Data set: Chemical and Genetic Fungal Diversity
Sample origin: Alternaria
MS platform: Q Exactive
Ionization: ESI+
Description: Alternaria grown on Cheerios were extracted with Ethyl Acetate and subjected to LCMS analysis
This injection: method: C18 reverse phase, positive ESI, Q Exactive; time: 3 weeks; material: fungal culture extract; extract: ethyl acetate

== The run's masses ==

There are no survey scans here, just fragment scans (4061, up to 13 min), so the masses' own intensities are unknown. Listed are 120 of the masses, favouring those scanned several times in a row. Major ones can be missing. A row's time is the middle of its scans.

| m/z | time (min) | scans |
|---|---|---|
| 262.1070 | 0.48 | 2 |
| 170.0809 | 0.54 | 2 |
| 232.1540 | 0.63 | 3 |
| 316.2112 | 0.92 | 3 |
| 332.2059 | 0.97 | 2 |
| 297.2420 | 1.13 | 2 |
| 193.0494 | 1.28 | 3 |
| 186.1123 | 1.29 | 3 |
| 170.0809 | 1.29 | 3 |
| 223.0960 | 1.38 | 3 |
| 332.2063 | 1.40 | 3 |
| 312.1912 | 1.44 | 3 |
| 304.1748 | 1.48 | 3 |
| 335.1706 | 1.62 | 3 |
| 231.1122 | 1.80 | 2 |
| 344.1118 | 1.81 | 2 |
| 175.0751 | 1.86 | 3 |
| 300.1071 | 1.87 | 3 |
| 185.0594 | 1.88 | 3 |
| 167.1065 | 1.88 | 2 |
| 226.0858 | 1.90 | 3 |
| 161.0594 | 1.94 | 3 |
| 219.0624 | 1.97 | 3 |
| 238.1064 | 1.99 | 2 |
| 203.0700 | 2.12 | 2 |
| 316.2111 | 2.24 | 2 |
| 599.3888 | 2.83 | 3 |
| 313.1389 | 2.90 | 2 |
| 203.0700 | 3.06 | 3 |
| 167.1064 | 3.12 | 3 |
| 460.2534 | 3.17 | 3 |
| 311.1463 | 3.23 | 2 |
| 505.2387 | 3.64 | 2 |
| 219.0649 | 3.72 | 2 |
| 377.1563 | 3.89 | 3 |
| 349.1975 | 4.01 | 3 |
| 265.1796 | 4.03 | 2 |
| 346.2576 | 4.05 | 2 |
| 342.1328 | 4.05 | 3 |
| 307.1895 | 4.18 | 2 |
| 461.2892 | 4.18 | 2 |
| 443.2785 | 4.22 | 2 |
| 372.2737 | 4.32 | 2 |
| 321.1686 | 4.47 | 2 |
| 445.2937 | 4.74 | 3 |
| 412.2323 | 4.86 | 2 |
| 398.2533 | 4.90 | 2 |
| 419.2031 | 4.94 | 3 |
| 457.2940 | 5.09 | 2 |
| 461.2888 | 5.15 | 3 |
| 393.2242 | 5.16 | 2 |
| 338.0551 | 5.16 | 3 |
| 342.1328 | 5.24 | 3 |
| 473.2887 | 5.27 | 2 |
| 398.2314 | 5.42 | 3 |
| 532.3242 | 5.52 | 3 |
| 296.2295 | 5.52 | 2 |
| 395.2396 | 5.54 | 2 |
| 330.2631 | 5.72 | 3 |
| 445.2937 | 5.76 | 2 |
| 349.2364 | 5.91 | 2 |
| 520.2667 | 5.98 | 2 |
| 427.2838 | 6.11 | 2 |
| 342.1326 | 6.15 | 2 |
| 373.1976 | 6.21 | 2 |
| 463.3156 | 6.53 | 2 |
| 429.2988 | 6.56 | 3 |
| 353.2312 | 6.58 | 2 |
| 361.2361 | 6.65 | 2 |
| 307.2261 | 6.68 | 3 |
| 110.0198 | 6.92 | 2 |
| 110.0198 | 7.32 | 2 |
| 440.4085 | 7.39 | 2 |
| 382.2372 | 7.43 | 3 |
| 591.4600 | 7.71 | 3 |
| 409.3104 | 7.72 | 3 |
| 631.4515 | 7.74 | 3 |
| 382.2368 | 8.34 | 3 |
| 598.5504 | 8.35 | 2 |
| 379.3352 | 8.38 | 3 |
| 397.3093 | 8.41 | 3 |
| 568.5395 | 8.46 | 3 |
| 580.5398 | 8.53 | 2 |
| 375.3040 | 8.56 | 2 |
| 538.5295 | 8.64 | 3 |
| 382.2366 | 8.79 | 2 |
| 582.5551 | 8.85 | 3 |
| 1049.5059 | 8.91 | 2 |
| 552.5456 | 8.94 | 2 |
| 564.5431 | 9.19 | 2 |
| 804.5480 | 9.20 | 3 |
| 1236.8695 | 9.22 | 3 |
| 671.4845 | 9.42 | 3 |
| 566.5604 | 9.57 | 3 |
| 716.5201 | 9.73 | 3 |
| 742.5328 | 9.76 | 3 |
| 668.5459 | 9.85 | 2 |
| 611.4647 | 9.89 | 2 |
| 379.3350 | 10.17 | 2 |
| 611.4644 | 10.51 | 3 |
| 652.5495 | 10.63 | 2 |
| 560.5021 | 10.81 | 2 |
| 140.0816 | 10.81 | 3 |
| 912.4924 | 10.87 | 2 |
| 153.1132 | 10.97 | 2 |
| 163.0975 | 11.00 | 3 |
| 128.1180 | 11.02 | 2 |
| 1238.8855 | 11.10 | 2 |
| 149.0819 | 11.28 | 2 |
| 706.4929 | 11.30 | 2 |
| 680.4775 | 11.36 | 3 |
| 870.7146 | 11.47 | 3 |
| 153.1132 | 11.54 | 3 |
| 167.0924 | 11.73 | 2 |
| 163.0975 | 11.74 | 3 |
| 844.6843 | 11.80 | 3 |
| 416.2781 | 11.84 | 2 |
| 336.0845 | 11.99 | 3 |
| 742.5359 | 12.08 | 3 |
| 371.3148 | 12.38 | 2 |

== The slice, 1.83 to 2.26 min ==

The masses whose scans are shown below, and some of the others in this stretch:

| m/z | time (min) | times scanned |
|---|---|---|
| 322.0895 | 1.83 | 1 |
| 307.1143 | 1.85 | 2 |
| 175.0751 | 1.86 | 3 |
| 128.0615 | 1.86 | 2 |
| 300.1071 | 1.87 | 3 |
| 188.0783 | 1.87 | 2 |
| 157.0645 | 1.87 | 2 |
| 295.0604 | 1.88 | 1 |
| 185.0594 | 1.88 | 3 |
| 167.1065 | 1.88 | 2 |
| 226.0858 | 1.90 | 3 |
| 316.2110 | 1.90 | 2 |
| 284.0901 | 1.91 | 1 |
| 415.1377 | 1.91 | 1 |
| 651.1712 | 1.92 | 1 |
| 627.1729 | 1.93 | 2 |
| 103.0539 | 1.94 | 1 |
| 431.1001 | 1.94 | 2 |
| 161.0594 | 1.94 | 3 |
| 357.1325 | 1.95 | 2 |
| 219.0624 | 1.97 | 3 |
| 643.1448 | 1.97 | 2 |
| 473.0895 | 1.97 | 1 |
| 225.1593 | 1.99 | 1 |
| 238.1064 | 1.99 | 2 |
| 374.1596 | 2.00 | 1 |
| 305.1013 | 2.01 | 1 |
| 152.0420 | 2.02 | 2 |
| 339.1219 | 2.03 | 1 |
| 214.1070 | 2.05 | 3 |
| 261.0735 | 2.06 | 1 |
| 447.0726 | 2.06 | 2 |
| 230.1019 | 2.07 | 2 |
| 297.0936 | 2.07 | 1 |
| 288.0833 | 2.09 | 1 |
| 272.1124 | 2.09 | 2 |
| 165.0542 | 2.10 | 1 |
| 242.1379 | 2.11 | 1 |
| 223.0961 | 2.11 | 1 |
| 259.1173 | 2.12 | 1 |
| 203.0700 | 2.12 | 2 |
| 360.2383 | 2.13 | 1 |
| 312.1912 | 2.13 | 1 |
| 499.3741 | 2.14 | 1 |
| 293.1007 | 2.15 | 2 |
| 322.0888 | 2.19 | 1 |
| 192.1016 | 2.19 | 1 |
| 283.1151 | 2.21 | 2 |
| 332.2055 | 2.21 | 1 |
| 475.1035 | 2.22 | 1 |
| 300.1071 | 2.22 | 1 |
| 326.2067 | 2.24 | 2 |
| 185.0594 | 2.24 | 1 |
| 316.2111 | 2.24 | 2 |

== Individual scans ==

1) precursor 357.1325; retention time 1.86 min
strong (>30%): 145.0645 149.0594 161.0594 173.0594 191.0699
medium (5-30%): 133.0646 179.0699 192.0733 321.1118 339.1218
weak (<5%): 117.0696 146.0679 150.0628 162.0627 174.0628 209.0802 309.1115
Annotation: The ion is C20H21O6+. Estimated probability 1.00.

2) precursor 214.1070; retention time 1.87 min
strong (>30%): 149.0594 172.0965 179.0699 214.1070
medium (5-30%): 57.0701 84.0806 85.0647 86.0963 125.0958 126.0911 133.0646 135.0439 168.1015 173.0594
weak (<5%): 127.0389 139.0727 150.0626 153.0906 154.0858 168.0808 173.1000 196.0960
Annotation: Peaks explained: 179.0699 C10H11O3+, 172.0965 C8H14NO3+, 168.1015 C9H14NO2+, 149.0594 C9H9O2+, 126.0911 C7H12NO+, 84.0806 C5H10N+. C10H16NO4+; most likely C10H15NO4 as [M+H]+. No structure assigned. Estimated probability 0.91.

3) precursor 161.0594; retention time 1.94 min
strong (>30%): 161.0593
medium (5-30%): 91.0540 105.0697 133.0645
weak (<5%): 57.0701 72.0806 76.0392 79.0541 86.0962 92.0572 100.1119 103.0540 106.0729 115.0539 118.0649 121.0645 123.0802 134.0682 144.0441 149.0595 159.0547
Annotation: The ion is C10H9O2+. Estimated probability 1.00.

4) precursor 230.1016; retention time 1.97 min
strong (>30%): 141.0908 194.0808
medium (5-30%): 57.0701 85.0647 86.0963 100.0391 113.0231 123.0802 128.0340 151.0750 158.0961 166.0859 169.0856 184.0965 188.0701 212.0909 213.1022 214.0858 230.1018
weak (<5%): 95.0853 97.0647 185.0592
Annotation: C10H16NO5+; most likely C10H15NO5 as [M+H]+. No structure assigned. Estimated probability 0.80.

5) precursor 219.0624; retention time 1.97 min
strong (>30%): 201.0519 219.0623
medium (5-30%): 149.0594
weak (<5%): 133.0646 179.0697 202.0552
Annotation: C10H12NaO4+; most likely C10H12O4 as [M+Na]+. No structure assigned. Estimated probability 0.94.

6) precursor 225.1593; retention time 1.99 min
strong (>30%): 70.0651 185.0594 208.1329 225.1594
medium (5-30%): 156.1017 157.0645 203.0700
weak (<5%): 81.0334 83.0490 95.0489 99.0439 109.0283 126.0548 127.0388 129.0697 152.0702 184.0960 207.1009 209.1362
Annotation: Neutral losses: NH3 to 208.1329. Peaks explained: 208.1329 C12H18NO2+, 156.1017 C8H14NO2+, 70.0651 C4H8N+. C12H21N2O2+; most likely C12H20N2O2 as [M+H]+. No structure assigned.

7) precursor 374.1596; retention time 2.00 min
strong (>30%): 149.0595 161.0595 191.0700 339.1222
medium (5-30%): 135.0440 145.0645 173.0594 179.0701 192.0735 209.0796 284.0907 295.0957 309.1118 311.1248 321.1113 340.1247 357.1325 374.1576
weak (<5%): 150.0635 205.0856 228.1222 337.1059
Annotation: Neutral losses: NH3 to 357.1325, H2O + NH3 to 339.1222. [M+NH4]+ of C20H20O6; a weak lead is Cubebin, OC1OCC(Cc2ccc3c(c2)OCO3)C1Cc1ccc2c(c1)OCO2 or something close to it. Estimated probability 0.51.
Possible structures for C20H20O6 [M+NH4]+ (probability):
Cubebin, OC1OCC(Cc2ccc3c(c2)OCO3)C1Cc1ccc2c(c1)OCO2: 0.40
Melianoninol, COc1ccc2c(c1)C(CO)C(c1cc(O)c(C=CC=O)cc1OC)O2: 0.04
dihydrosesamin, OCC1C(Cc2ccc3c(c2)OCO3)COC1c1ccc2c(c1)OCO2: 0.04
not listed: 0.52

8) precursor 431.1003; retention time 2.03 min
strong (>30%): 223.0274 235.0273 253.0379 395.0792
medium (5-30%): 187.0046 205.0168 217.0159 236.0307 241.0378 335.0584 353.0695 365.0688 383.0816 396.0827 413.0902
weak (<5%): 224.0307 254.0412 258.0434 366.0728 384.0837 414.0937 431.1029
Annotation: Precursor ion composition C17H13F2N8O4+; no structure assigned.

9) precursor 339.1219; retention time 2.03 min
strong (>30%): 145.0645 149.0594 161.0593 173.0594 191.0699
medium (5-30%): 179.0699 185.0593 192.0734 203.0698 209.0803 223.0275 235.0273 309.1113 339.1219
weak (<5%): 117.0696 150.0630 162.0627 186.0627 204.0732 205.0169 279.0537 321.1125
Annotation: Comes out with scan 7, and together they fit one molecule, C20H20O6, as [M+NH4]+ there and [M+H-H2O]+ here. The ion is then C20H19O5+.

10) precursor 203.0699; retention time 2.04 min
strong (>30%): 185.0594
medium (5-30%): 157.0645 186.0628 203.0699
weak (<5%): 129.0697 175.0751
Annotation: Fragment formulas: 185.0594 C12H9O2+, 157.0645 C11H9O+. The ion is C12H11O3+. Estimated probability 1.00.

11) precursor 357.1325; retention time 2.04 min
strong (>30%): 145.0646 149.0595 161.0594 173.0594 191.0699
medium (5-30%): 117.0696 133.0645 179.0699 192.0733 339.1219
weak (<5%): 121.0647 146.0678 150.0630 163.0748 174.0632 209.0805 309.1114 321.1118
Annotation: Appears at about the same time as scan 7, and together they fit one molecule, C20H20O6, as [M+NH4]+ there and [M+H]+ here. That would make the ion C20H21O6+.

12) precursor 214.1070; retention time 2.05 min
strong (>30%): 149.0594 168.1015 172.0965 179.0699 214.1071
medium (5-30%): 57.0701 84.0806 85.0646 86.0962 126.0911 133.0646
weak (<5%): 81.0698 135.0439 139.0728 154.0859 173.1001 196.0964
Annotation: C10H16NO4+; most likely C10H15NO4 as [M+H]+. No structure assigned. Estimated probability 0.74.

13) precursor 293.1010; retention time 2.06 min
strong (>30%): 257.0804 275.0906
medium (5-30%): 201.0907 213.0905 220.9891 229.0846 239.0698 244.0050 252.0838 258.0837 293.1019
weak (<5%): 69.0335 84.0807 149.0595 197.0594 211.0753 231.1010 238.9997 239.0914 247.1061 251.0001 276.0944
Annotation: Level 3: C15H16O6 | [M+H]+ | Altenuene or isomer | OC1CC2(C)OC(=O)c3c(O)cc(OC)cc3C2=CC1O

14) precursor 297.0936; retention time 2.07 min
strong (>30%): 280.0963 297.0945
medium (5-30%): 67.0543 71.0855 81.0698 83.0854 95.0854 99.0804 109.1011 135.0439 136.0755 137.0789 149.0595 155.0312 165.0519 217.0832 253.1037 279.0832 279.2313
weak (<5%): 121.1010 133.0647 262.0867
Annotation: Neutral losses: H2O to 279.0832, CO2 to 253.1037, C5H8O4 to 165.0519. Best ion formula, uncertain: C12H18NaO7+. This ion alone may not settle the call. Estimated probability 0.89.

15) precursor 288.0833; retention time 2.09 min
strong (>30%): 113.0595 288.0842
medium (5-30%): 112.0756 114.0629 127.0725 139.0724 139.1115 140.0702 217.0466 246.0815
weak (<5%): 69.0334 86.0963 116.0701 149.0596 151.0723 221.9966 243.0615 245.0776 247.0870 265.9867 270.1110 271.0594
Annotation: Fragment formulas: 217.0466 C10H10NaO4+, 140.0702 C7H10NO2+, 113.0595 C6H9O2+, 112.0756 C6H10NO+. Best ion formula, uncertain: C13H15NNaO5+. Estimated probability 0.61.

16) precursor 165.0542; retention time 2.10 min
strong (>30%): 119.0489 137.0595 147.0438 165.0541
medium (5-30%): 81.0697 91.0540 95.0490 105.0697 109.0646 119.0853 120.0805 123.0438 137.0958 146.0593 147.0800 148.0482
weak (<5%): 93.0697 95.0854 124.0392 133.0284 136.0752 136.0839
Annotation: Peaks explained: 147.0438 C9H7O2+, 137.0595 C8H9O2+, 119.0489 C8H7O+, 109.0646 C7H9O+. Formula only (level 4): ion C9H9O3+; adduct uncertain.

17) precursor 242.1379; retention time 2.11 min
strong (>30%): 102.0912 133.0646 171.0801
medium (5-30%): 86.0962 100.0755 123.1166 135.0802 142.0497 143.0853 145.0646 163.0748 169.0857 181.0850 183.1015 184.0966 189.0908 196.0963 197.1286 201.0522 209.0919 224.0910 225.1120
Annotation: Assigned ions: 196.0963 C10H14NO3+, 171.0801 C12H11O+, 133.0646 C9H9O+. The ion is C12H20NO4+. Estimated probability 0.98.

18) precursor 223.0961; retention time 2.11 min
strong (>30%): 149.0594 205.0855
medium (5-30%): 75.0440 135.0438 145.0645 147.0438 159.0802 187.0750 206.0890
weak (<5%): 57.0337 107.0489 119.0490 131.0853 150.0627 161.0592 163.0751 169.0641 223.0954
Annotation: The ion is C12H15O4+. Estimated probability 1.00.

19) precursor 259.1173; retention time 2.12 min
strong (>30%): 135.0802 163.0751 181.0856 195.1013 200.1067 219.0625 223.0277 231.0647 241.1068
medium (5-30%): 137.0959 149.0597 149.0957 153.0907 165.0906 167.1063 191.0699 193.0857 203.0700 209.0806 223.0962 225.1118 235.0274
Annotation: Peaks explained: 195.1013 C11H15O3+, 163.0751 C10H11O2+, 135.0802 C9H11O+. C12H19O6+; most likely C12H18O6 as [M+H]+. No structure assigned. Estimated probability 0.91.

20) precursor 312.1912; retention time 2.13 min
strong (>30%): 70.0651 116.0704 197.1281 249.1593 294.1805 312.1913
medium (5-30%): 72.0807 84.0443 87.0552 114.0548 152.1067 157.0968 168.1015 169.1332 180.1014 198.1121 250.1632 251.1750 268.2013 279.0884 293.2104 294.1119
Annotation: Best ion formula, uncertain: C15H26N3O4+. Estimated probability 0.81.

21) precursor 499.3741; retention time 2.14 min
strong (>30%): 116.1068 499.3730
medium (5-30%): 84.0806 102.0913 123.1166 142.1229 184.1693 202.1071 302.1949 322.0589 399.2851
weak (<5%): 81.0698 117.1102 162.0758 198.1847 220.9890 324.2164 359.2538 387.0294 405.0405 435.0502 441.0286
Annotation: C27H51N2O6+; most likely C27H50N2O6 as [M+H]+. No structure assigned. Estimated probability 0.93.

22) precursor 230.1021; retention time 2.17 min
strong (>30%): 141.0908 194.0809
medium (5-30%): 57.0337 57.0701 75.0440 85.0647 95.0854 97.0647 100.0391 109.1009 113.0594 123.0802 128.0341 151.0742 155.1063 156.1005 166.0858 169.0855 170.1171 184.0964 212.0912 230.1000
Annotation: C10H16NO5+; most likely C10H15NO5 as [M+H]+. No structure assigned. Estimated probability 0.79.

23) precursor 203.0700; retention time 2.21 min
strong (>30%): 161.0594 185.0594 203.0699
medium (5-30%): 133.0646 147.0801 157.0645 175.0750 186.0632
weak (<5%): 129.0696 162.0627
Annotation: C12H11O3+; most likely C12H10O3 as [M+H]+. No structure assigned. Estimated probability 0.78.

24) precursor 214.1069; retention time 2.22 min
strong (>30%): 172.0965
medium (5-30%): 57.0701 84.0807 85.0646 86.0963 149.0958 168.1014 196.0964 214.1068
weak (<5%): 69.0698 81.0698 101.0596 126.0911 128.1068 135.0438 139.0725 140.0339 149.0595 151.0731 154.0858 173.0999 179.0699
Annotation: C10H16NO4+; most likely C10H15NO4 as [M+H]+. No structure assigned. Estimated probability 0.77.

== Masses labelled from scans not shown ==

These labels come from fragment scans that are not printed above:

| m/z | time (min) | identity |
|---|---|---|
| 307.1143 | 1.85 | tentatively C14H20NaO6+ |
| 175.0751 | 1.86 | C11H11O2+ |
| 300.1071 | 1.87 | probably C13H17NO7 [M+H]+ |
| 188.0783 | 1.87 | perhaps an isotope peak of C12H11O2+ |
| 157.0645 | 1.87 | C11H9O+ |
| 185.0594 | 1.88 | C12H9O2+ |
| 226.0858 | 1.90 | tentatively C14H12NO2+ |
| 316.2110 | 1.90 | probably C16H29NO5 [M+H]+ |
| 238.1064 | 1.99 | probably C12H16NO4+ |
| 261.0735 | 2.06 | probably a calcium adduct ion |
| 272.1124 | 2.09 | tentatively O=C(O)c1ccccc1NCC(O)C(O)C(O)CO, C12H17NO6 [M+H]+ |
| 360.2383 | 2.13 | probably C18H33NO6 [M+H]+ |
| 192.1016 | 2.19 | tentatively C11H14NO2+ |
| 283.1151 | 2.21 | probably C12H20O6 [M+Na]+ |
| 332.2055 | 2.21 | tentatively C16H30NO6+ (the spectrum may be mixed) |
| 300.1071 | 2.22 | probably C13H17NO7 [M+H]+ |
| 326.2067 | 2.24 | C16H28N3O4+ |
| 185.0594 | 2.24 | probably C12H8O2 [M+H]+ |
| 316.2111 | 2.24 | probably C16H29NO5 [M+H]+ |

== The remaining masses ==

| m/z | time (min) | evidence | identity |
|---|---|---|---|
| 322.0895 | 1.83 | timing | probably [M+Na]+ of the molecule that gives 300.1071 (C13H17NO7) |
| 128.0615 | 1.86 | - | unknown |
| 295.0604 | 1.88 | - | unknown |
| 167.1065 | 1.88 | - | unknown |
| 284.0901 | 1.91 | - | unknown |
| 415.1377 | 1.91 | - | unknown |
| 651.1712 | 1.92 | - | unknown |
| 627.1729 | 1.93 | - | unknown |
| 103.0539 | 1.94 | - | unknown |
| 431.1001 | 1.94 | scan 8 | C17H13F2N8O4+ |
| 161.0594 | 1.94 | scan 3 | C10H9O2+ |
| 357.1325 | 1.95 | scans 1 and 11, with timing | probably [M+H]+ of the molecule that gives 374.1596 (tentatively Cubebin or an isomer) |
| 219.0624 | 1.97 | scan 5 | probably C10H12O4 [M+Na]+ |
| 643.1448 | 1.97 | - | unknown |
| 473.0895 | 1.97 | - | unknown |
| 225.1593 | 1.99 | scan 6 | probably C12H20N2O2 [M+H]+ |
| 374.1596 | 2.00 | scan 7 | tentatively Cubebin or an isomer, C20H20O6 [M+NH4]+ |
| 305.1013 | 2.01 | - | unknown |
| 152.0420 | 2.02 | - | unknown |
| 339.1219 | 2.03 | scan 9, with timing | probably [M+H-H2O]+ of the molecule that gives 374.1596 (tentatively Cubebin or an isomer) |
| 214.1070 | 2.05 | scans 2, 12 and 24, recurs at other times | probably C10H15NO4 [M+H]+ (perhaps background, or a peak's tail) |
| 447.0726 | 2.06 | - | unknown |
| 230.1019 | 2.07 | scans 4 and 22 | probably C10H15NO5 [M+H]+ |
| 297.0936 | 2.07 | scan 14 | tentatively C12H18NaO7+ |
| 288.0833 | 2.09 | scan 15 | tentatively C13H15NNaO5+ |
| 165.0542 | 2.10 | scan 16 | C9H9O3+ |
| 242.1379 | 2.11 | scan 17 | C12H20NO4+ |
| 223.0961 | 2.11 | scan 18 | C12H15O4+ |
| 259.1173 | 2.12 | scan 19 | probably C12H18O6 [M+H]+ |
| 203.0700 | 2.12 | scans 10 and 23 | probably C12H10O3 [M+H]+ |
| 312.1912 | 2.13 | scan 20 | tentatively C15H26N3O4+ |
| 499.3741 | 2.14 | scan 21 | probably C27H50N2O6 [M+H]+ |
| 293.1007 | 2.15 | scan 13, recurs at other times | tentatively Altenuene or an isomer, C15H16O6 [M+H]+ (perhaps background, or a peak's tail) |
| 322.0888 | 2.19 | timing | probably [M+Na]+ of the molecule that gives 300.1071 (C13H17NO7) |
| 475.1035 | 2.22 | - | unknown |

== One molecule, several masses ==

- At 1.87 min, 2 masses probably come from one molecule, C13H17NO7: 300.1071 [M+H]+ and 322.0895 [M+Na]+.
- At 2.00 min, 3 masses probably come from one molecule, tentatively Cubebin or an isomer (C20H20O6): 374.1596 [M+NH4]+, 357.1325 [M+H]+ and 339.1219 [M+H-H2O]+.
- At 2.22 min, 2 masses probably come from one molecule, C13H17NO7: 300.1071 [M+H]+ and 322.0888 [M+Na]+.